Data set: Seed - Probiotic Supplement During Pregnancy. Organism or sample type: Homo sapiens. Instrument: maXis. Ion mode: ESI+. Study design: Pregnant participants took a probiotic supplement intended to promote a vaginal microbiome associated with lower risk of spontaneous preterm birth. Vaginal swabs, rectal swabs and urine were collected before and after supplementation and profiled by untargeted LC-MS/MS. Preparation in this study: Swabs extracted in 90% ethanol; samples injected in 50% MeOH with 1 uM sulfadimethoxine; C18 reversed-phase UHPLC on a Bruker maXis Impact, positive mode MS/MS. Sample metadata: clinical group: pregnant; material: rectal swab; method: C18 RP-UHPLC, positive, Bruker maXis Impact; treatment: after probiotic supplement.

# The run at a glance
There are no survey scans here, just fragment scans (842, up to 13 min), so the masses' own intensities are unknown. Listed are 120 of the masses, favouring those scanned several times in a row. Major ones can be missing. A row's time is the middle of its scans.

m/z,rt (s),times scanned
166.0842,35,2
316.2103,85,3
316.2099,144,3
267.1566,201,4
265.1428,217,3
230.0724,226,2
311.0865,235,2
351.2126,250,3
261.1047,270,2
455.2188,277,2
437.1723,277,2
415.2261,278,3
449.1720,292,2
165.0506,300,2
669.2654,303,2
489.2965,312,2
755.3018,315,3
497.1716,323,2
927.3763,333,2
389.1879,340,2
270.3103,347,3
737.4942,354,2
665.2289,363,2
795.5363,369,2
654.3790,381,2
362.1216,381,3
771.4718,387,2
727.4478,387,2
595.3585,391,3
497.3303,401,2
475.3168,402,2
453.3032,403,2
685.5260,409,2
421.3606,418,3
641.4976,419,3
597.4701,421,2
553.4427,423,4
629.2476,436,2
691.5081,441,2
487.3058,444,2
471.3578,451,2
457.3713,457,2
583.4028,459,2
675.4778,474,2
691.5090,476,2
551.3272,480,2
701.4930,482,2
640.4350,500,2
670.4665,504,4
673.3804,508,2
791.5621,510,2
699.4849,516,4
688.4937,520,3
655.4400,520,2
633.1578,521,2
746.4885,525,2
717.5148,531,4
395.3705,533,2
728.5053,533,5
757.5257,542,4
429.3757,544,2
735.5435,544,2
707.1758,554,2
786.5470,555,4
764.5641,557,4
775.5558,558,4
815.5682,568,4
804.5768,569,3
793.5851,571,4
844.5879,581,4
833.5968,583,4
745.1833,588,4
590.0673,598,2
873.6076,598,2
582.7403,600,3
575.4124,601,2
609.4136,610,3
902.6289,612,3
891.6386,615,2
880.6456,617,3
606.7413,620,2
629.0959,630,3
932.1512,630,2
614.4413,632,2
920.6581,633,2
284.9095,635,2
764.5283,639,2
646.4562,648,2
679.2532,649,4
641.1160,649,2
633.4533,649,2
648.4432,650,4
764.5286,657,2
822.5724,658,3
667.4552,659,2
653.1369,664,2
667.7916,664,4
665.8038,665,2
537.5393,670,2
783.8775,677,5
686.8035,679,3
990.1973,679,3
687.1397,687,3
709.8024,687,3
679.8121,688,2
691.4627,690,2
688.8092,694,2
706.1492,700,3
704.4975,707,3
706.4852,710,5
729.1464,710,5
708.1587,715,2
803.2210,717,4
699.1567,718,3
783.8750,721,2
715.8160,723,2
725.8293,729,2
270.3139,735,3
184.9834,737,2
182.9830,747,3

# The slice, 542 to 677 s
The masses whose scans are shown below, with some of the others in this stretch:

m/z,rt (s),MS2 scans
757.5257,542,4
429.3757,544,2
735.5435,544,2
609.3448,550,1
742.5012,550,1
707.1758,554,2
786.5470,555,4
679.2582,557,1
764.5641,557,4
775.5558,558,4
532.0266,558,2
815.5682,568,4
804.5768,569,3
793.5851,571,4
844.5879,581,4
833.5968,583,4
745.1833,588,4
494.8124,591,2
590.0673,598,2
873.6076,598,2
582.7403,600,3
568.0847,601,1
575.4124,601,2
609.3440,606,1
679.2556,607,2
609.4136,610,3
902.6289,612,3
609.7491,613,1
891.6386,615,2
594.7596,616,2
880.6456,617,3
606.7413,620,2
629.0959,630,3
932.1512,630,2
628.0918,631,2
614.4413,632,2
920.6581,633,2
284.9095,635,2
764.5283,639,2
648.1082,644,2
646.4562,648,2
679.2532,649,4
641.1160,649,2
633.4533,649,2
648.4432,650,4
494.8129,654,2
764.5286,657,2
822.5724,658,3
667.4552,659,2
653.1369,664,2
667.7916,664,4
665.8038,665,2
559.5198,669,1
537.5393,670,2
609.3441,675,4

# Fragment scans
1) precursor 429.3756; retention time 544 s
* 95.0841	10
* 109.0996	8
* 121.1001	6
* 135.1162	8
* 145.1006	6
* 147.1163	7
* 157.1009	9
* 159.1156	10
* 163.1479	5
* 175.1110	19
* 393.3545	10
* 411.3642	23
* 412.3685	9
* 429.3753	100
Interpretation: [M+H]+ of C29H48O2; a weak lead is CCC(CCC(C)C1CCC2C3C(=O)C=C4CC(O)CCC4(C)C3CCC12C)C(C)C or something close to it. Estimated probability 0.51. Likely class: Steroids and steroid derivatives.
Fragment ions: m/z 429.3753 precursor; m/z 411.3642 C29H47O+ (loss of H2O); m/z 393.3545 C29H45+ (loss of 2 H2O); m/z 175.1110 C12H15O+; m/z 163.1479 C12H19+; m/z 159.1156 C12H15+; m/z 157.1009 C12H13+; m/z 147.1163 C11H15+; m/z 145.1006 C11H13+; m/z 135.1162 C10H15+; m/z 121.1001 C9H13+; m/z 109.0996 C8H13+; m/z 95.0841 C7H11+
Chance of each structure for C29H48O2 [M+H]+: CCC(CCC(C)C1CCC2C3C(=O)C=C4CC(O)CCC4(C)C3CCC12C)C(C)C, p=0.24; 6alpha-hydroxystigmast-4-en-3-one, CCC(CCC(C)C1CCC2C3CC(O)C4=CC(=O)CCC4(C)C3CCC12C)C(C)C, p=0.10; CCC(CCC(C)C1CCC2C3C(C=O)=C4CC(O)CCC4(C)C3CCC12C)C(C)C, p=0.05; none of these, p=0.61

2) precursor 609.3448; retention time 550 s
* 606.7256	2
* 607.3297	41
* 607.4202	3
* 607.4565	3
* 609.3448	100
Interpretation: Reads as siloxane background ion. This scan alone may not settle the call. Estimated probability 0.89.

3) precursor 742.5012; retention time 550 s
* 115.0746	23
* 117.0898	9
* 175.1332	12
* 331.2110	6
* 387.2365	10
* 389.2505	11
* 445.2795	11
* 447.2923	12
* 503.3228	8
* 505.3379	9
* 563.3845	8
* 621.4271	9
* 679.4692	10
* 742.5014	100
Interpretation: Ranked ion formulas (unconfirmed): C40H73NO9P+, score 0.36.

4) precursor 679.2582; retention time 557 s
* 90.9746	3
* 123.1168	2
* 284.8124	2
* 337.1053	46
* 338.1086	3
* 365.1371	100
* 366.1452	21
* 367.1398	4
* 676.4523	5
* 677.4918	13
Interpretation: Ranked ion formulas (unconfirmed): C33H43O15+, score 0.30; C26H48O18P+, score 0.09.

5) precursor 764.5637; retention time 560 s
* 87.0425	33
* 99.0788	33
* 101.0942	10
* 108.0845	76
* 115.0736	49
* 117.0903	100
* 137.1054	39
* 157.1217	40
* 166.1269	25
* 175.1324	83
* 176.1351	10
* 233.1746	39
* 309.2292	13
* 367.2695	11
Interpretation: Ion formula probably C44H79NO7P+. This scan alone may not settle the call. Estimated probability 0.57.
Fragment ions: m/z 233.1746 C12H25O4+; m/z 175.1324 C9H19O3+; m/z 157.1217 C9H17O2+; m/z 117.0903 C6H13O2+; m/z 99.0788 C6H11O+; m/z 87.0425 C4H7O2+

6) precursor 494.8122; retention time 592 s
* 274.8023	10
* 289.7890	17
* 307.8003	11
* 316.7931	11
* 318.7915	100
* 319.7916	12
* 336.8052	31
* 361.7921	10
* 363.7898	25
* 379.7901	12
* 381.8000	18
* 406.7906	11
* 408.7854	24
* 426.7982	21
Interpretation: Reads as inorganic or metal-containing ion. Estimated probability 0.80.

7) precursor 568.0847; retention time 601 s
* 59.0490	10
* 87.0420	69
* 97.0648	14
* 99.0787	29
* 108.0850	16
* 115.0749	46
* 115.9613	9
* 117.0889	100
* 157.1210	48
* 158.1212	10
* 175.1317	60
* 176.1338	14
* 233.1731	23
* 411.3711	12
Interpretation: Small ions: 59.0490 C3H7O+.

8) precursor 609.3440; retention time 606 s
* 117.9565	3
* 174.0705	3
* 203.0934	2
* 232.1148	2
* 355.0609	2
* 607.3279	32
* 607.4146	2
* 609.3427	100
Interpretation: Ion formula probably C34H50NaO8+. This scan alone may not settle the call.

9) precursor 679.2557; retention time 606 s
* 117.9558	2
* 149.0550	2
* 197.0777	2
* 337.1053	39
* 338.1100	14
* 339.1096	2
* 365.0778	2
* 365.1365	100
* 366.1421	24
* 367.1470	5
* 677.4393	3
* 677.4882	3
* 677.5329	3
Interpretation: Ranked ion formulas (unconfirmed): C28H43N2O17+, score 0.10.

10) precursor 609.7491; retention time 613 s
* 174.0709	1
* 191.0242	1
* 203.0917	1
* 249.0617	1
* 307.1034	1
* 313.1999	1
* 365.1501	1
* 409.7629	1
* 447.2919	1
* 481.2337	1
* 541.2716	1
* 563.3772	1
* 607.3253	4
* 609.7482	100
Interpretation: Reads as siloxane background ion. This scan alone may not settle the call. Estimated probability 0.93.

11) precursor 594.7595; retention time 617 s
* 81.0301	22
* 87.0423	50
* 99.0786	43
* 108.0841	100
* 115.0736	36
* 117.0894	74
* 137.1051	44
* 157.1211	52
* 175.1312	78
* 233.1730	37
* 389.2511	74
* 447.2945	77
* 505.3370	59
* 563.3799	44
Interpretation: Small ions: 87.0423 C4H7O2+.

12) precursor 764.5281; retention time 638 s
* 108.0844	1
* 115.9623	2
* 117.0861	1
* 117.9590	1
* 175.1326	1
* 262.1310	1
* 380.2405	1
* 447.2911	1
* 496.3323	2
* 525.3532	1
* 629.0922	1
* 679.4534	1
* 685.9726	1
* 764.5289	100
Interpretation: Ion formula probably C43H75NO8P+. This scan alone may not settle the call.

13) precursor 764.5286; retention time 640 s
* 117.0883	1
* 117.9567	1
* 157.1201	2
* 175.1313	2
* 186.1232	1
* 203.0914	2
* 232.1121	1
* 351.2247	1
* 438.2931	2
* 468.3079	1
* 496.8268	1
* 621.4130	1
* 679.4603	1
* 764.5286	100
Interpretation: Ion formula probably C43H75NO8P+. This scan alone may not settle the call. Estimated probability 0.66.
Fragment ions: m/z 764.5286 precursor; m/z 203.0914 C9H15O5+; m/z 175.1313 C9H19O3+

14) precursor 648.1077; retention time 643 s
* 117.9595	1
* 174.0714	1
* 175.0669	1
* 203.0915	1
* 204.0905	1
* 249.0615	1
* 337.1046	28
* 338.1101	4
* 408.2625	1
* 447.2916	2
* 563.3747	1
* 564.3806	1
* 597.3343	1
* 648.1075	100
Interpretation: Ranked ion formulas (unconfirmed): C23H31NNaO15S2+, score 0.09.

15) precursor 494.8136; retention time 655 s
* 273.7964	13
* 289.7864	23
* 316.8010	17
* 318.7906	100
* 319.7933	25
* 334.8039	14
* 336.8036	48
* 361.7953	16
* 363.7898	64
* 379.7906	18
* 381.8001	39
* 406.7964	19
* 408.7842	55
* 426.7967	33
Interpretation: Reads as inorganic or metal-containing ion. Estimated probability 0.80.

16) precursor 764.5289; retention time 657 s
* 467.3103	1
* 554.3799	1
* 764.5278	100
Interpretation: Ion formula probably C43H75NO8P+.
Fragment ions: m/z 764.5278 precursor; m/z 467.3103 C23H48O7P+

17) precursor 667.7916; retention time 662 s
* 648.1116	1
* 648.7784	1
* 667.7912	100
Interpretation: Reads as inorganic or metal-containing ion. This scan alone may not settle the call. Estimated probability 0.51.

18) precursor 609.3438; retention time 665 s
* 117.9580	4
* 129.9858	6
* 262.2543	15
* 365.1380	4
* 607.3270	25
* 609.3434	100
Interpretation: Ion formula probably C34H50NaO8+. This scan alone may not settle the call.

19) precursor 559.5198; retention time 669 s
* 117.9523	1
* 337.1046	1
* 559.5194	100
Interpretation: Composition C34H68N2NaO2+; not identified further. Another ion of the same compound would help confirm this.

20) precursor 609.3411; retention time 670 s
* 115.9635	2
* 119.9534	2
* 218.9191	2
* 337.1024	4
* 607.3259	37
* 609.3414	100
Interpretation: Ion formula probably C34H50NaO8+.

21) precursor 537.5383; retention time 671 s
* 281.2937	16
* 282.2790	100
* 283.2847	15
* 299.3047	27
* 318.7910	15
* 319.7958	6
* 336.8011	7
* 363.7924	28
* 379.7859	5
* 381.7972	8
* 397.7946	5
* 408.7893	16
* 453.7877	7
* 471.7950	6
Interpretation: [M+H]+ of C34H68N2O2; a weak lead is N-[2-(hexadecanoylamino)ethyl]hexadecanamide, CCCCCCCCCCCCCCCC(=O)NCCNC(=O)CCCCCCCCCCCCCCC or something close to it. Estimated probability 0.64.
Fragment ions: m/z 299.3047 C18H39N2O+; m/z 282.2790 C18H36NO+; m/z 281.2937 C18H37N2+

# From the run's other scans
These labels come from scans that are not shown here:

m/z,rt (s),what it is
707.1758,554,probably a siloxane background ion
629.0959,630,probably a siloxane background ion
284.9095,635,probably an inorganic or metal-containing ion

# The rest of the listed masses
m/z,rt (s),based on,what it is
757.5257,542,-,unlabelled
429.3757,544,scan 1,"tentatively CCC(CCC(C)C1CCC2C3C(=O)C=C4CC(O)CCC4(C)C3CCC12C)C(C)C or an isomer, C29H48O2 [M+H]+"
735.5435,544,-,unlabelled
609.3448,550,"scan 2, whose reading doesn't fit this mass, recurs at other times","unlabelled (perhaps background, or a peak's tail)"
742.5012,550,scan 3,unlabelled
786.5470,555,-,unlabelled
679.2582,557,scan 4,unlabelled
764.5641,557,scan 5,tentatively C44H79NO7P+
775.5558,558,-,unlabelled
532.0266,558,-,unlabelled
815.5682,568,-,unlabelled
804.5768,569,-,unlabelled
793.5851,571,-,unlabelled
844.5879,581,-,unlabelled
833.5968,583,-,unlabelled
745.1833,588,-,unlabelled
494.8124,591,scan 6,probably an inorganic or metal-containing ion
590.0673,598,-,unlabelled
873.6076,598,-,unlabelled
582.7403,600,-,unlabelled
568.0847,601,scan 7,unlabelled
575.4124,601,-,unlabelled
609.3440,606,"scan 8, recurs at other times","tentatively C34H50NaO8+ (perhaps background, or a peak's tail)"
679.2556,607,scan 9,unlabelled
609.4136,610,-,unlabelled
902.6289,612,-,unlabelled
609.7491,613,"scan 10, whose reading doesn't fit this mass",unlabelled
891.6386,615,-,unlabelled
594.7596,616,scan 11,unlabelled
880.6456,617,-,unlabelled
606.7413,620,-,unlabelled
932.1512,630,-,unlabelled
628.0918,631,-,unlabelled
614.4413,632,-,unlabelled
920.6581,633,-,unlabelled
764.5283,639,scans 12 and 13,tentatively C43H75NO8P+
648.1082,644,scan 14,unlabelled
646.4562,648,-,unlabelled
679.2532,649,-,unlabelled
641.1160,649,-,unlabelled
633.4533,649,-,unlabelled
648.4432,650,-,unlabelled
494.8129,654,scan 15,probably an inorganic or metal-containing ion
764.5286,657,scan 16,tentatively C43H75NO8P+
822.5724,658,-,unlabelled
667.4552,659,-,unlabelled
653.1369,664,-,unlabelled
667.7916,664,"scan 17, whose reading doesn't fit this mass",unlabelled
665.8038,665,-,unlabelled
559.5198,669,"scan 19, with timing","probably [M+Na]+ of the molecule that gives 537.5393 (tentatively N-[2-(hexadecanoylamino)ethyl]hexadecanamide or an isomer), usually a lab contaminant"
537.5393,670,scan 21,"tentatively N-[2-(hexadecanoylamino)ethyl]hexadecanamide or an isomer, C34H68N2O2 [M+H]+, usually a lab contaminant"
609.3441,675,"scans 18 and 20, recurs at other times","tentatively C34H50NaO8+ (perhaps background, or a peak's tail)"

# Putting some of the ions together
- At 670 s, 2 masses probably come from one molecule, tentatively N-[2-(hexadecanoylamino)ethyl]hexadecanamide or an isomer (C34H68N2O2), usually a lab contaminant: 537.5393 [M+H]+ and 559.5198 [M+Na]+.